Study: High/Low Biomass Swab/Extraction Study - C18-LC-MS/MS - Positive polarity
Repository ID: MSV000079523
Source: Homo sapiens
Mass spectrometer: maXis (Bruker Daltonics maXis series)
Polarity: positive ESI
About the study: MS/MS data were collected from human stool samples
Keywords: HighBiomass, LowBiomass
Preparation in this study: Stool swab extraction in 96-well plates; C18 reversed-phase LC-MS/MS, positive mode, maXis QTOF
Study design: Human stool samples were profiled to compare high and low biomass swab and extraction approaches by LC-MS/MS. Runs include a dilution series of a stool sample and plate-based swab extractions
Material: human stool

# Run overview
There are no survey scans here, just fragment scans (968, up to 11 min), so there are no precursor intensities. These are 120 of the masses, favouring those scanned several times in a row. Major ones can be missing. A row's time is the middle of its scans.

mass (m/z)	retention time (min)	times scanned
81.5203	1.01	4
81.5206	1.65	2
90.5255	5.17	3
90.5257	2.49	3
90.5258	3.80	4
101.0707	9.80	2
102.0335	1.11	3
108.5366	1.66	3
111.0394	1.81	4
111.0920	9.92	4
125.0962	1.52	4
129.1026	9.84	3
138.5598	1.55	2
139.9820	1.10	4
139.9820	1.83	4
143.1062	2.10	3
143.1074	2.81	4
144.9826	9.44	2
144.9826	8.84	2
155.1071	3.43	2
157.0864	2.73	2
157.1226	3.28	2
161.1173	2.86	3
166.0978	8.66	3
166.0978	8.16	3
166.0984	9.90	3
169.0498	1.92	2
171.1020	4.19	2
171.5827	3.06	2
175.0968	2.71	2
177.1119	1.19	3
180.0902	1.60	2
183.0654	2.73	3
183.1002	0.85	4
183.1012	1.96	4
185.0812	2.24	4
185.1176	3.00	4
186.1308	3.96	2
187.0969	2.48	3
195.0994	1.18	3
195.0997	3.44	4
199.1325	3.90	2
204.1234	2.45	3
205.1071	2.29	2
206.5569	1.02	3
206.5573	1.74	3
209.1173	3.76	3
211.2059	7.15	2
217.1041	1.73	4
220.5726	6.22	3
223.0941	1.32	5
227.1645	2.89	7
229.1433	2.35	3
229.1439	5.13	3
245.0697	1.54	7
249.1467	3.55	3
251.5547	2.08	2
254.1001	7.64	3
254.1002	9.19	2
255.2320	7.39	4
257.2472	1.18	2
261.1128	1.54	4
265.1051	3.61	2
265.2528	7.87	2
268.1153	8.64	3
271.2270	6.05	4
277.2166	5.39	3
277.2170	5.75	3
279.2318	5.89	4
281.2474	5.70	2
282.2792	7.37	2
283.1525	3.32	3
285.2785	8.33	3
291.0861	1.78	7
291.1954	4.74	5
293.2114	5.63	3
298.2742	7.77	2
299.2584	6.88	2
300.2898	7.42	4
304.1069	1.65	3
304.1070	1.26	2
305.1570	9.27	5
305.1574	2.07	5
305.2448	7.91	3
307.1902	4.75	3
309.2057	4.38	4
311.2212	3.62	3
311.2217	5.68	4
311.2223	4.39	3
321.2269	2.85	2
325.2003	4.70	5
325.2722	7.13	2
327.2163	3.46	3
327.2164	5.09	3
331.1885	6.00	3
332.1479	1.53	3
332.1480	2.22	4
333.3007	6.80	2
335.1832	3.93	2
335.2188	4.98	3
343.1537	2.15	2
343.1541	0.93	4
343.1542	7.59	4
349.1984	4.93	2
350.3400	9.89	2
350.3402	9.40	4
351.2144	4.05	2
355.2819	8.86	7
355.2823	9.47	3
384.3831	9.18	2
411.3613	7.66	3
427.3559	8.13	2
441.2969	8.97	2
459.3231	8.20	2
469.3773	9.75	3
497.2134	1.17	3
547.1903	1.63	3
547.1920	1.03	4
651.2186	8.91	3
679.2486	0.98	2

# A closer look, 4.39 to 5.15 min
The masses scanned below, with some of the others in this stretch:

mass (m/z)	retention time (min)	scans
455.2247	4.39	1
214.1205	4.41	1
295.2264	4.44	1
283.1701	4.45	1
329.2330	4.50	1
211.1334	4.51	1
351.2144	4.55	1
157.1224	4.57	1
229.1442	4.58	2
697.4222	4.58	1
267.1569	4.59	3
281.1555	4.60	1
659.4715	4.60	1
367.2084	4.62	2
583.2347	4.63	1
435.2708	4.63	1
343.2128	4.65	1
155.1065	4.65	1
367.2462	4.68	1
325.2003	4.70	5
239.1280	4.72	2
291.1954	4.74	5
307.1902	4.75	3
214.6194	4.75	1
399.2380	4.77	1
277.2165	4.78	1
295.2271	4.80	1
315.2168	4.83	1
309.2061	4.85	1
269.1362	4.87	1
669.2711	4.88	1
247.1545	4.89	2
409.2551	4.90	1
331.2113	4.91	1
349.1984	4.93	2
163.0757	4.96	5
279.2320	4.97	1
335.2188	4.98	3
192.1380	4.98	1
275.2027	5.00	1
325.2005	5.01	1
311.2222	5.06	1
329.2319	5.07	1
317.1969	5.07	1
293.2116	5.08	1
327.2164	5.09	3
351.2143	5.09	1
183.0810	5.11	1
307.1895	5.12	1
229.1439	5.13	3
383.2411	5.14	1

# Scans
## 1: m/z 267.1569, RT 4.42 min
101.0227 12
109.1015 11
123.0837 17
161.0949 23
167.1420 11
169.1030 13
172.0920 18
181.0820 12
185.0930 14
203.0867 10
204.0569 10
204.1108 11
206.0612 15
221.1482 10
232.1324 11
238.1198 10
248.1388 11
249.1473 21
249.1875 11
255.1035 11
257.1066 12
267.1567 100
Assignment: Best ion formula, uncertain: C15H23O4+. A better scan would help confirm this.

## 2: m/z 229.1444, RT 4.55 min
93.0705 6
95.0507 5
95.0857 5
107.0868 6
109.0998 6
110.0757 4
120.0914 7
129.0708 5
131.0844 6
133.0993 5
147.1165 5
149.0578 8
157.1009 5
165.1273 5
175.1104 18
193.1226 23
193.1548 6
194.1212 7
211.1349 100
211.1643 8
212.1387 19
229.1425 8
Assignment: Tentatively the lipid FA 12:2;O2 (C12H20O4, [M+H]+). Confidence 0.59.
Fragment ions: 93.0705 C7H9+; 95.0507 C6H7O+; 95.0857 C7H11+; 107.0868 C8H11+; 109.0998 C8H13+; 129.0708 C10H9+; 131.0844 C10H11+; 147.1165 C11H15+; 157.1009 C12H13+; 165.1273 C11H17O+ loss of CH2O2 + H2O; 175.1104 C12H15O+ loss of 3 H2O; 193.1226 C12H17O2+ loss of 2 H2O; 211.1349 C12H19O3+ loss of H2O; 229.1425 C12H21O4+ (precursor)

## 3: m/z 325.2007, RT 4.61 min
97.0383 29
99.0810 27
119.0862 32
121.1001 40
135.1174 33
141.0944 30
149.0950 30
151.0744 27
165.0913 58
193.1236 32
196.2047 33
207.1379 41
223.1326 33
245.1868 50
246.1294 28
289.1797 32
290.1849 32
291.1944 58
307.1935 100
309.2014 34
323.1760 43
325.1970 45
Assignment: Best ion formula, uncertain: C18H29O5+.

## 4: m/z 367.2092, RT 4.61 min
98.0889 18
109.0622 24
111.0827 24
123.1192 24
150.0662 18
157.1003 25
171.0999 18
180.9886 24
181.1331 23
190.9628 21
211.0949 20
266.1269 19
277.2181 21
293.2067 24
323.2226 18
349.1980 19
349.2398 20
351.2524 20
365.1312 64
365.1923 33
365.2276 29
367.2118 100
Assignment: Best ion formula, uncertain: C18H32NaO6+. The call may need more than this one scan.

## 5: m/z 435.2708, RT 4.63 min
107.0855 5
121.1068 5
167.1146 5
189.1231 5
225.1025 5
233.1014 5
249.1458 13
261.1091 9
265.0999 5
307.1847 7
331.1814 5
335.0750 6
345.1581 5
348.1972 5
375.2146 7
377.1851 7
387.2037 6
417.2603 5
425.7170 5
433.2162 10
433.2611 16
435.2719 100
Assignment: Losses from the precursor: H2O to 417.2603.

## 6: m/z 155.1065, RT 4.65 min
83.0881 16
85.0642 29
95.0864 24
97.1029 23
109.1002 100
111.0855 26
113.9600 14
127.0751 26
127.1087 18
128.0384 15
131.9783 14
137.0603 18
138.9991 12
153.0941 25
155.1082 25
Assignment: C9H15O2+; most likely C9H14O2 as [M+H]+. No structure assigned.

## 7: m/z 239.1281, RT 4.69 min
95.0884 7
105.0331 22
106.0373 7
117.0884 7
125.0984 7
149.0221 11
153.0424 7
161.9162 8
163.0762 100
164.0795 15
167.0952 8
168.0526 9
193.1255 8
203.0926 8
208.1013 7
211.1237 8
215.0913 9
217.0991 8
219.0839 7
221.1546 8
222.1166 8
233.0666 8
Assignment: Best ion formula, uncertain: C13H19O4+. Confidence 0.88.
Fragment ions: 105.0331 C7H5O+; 163.0762 C10H11O2+ loss of C3H8O2
Ranked candidates for C13H18O4 [M+H]+: 1-(2-hydroxypropoxy)propan-2-yl benzoate, CC(O)COCC(C)OC(=O)c1ccccc1 (0.13); 1-(1-hydroxypropan-2-yloxy)propan-2-yl benzoate, CC(CO)OCC(C)OC(=O)c1ccccc1 (0.07); not listed (0.80)

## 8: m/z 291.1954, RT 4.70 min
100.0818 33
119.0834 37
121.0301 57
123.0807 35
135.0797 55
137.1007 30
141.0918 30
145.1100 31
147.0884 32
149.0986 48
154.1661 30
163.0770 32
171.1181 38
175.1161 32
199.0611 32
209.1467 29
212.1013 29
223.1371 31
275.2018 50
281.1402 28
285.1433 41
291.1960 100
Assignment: Best ion formula, uncertain: C18H27O3+. Much of the strong signal is not assigned to this ion.

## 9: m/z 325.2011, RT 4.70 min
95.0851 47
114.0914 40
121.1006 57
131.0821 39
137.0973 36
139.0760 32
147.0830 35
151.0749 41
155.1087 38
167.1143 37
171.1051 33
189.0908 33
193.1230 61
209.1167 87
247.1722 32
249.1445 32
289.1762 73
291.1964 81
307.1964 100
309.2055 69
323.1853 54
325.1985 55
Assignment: Best ion formula, uncertain: C18H29O5+.

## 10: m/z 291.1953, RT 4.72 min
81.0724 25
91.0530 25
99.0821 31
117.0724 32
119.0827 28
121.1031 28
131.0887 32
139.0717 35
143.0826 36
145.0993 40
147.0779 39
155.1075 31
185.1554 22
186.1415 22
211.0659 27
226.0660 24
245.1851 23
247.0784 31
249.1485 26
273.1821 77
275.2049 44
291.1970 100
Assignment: Best ion formula, uncertain: C18H27O3+. A better scan would help confirm this. Much of the strong signal is not assigned to this ion.

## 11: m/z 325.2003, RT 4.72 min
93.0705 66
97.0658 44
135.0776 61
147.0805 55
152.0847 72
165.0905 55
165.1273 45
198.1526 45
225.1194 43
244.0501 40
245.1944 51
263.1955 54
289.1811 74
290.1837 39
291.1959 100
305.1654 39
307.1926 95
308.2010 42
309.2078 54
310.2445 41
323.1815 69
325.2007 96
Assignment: Best ion formula, uncertain: C18H29O5+.

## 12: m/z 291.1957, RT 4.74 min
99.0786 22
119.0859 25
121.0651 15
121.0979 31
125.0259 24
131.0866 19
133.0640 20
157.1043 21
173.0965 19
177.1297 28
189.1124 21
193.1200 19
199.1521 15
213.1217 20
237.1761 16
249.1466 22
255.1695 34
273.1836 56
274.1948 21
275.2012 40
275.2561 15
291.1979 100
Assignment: The ion is C18H27O3+. Much of the strong signal is not assigned to this ion.

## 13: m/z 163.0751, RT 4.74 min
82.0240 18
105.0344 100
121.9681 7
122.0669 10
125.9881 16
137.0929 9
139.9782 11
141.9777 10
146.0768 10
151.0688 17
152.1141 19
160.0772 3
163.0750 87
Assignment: Best ion formula, uncertain: C10H11O2+. A better scan would help confirm this. Confidence 0.86.
Fragment ions: 105.0344 C7H5O+ loss of C3H6O; 163.0750 C10H11O2+ (precursor)

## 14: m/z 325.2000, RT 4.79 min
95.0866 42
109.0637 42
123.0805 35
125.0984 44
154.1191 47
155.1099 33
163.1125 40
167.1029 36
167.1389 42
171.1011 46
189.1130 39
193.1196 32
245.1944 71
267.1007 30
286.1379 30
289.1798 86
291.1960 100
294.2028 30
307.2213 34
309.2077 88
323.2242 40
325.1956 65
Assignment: Losses from the precursor: 2 H2O to 289.1798. Small ions: 95.0866 C7H11+. Formula candidates: C18H29O5+, score 0.15.

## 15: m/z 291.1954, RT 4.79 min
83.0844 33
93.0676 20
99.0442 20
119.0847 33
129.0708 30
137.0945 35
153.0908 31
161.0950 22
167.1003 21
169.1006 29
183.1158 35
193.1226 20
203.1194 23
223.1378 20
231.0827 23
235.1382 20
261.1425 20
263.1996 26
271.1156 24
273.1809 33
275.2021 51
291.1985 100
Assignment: Best ion formula, uncertain: C18H27O3+.

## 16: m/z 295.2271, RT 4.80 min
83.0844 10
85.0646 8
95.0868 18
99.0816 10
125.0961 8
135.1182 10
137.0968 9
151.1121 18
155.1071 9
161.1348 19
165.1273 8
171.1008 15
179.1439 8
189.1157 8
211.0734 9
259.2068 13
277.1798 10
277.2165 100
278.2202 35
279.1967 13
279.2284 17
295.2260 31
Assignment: The ion is C18H31O3+. Confidence 0.99.
Fragment ions: 83.0844 C6H11+; 85.0646 C5H9O+; 95.0868 C7H11+; 99.0816 C6H11O+; 125.0961 C8H13O+; 135.1182 C10H15+; 137.0968 C9H13O+; 151.1121 C10H15O+; 155.1071 C9H15O2+; 165.1273 C11H17O+; 171.1008 C9H15O3+; 179.1439 C12H19O+; 259.2068 C18H27O+ loss of 2 H2O; 277.2165 C18H29O2+ loss of H2O; 279.1967 C17H27O3+ loss of CH4; 295.2260 C18H31O3+ (precursor)

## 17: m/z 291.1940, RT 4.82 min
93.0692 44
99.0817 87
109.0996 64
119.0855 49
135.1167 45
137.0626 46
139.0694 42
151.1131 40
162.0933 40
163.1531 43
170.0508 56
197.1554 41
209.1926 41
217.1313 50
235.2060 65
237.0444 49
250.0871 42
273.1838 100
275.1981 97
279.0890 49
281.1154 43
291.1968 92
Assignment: Best ion formula, uncertain: C18H27O3+. A better scan would help confirm this.

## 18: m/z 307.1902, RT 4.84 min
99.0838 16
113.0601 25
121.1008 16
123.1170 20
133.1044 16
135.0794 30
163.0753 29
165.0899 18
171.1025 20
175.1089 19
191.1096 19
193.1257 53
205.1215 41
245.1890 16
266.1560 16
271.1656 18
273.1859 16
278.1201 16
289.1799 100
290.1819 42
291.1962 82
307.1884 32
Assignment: Best ion formula, uncertain: C18H27O4+.

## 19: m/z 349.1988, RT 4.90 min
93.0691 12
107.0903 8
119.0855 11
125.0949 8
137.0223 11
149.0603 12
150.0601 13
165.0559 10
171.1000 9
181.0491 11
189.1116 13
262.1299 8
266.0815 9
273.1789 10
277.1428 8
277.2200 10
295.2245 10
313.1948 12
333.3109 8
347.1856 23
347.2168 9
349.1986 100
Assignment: Best ion formula, uncertain: C18H30NaO5+. This ion alone may not settle the call.

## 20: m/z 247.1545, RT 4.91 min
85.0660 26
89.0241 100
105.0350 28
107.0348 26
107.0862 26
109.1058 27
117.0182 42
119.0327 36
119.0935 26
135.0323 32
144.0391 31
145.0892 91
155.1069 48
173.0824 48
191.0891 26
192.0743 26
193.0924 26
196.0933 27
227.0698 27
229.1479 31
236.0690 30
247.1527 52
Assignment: Best ion formula, uncertain: C12H23O5+. Much of the strong signal is not assigned to this ion.

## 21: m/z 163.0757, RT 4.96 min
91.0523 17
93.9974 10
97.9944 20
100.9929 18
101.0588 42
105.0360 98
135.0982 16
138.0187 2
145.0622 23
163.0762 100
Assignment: The ion is C10H11O2+. A better scan would help confirm this.

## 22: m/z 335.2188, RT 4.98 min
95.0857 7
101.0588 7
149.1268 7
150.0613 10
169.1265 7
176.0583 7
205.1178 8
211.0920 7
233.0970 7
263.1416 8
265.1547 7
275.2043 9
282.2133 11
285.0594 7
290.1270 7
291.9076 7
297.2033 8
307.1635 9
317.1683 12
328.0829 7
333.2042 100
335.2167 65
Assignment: Small ions: 95.0857 C7H11+. Formula candidates: C15H31N2O6+, score 0.09.

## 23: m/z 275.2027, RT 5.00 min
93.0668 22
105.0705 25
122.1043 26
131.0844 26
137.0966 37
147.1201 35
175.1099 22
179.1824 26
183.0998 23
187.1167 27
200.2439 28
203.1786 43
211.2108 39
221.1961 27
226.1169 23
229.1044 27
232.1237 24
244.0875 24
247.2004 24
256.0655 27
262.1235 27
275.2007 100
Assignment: Best ion formula, uncertain: C18H27O2+. A better scan would help confirm this. Much of the strong signal is not assigned to this ion.

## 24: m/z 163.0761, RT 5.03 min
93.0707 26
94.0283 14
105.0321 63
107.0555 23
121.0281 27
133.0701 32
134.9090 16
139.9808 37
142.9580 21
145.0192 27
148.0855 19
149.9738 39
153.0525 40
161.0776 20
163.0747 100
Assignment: Best ion formula, uncertain: C10H11O2+. A better scan would help confirm this.

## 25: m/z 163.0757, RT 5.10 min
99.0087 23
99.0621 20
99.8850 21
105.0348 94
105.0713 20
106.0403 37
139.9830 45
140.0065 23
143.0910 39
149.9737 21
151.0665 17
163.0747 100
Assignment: C10H11O2+; most likely C10H10O2 as [M+H]+. No structure assigned.

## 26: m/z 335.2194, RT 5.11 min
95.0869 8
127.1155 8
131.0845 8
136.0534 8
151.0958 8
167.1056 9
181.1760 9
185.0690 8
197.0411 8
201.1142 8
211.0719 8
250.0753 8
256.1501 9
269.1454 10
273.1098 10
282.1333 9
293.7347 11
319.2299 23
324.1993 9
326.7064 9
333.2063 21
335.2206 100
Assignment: Best ion formula, uncertain: C18H32NaO4+. This ion alone may not settle the call.

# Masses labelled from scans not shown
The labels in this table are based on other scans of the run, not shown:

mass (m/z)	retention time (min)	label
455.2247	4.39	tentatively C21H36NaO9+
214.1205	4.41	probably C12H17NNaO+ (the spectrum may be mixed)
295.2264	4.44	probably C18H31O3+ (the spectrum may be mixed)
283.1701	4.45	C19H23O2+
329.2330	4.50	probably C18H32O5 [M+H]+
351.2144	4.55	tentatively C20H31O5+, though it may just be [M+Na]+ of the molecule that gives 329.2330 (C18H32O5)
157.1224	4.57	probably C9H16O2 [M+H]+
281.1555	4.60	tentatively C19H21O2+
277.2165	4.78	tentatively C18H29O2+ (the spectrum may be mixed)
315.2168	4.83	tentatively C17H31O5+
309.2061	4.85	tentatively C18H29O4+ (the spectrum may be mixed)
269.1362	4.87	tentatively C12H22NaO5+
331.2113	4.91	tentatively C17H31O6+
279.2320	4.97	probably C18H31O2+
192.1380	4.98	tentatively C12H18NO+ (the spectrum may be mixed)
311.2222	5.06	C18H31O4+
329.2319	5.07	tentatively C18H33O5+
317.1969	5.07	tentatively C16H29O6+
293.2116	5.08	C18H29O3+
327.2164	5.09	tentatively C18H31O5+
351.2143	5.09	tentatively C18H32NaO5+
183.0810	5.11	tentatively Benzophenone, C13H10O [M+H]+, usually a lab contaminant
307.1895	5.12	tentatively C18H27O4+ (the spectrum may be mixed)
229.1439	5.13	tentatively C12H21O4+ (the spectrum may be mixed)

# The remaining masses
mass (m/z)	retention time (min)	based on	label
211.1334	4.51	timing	probably [M+H-H2O]+ of the molecule that gives 229.1442 (tentatively FA 12:2;O2)
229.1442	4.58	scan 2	tentatively FA 12:2;O2, C12H20O4 [M+H]+
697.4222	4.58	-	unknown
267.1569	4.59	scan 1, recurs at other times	tentatively C15H23O4+ (perhaps background, or a peak's tail)
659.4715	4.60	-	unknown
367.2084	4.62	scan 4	tentatively C18H32NaO6+
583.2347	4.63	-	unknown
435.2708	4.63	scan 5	unknown
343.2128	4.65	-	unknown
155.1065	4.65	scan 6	probably C9H14O2 [M+H]+
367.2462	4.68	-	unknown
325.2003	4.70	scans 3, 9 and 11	tentatively C18H29O5+
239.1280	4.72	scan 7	tentatively C13H19O4+
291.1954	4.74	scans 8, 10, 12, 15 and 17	tentatively C18H27O3+ (the spectrum may be mixed)
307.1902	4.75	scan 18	tentatively C18H27O4+
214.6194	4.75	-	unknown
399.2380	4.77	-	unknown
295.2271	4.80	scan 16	C18H31O3+
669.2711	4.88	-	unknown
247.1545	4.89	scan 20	tentatively C12H23O5+ (the spectrum may be mixed)
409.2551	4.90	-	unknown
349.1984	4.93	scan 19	tentatively C18H30NaO5+
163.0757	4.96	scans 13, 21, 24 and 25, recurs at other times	probably C10H10O2 [M+H]+ (perhaps background, or a peak's tail)
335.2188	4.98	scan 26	tentatively C18H32NaO4+
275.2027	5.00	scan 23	tentatively C18H27O2+ (the spectrum may be mixed)
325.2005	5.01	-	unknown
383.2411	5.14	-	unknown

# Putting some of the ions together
- At 4.58 min, 2 masses probably come from one molecule, tentatively FA 12:2;O2 (C12H20O4): 229.1442 [M+H]+ and 211.1334 [M+H-H2O]+.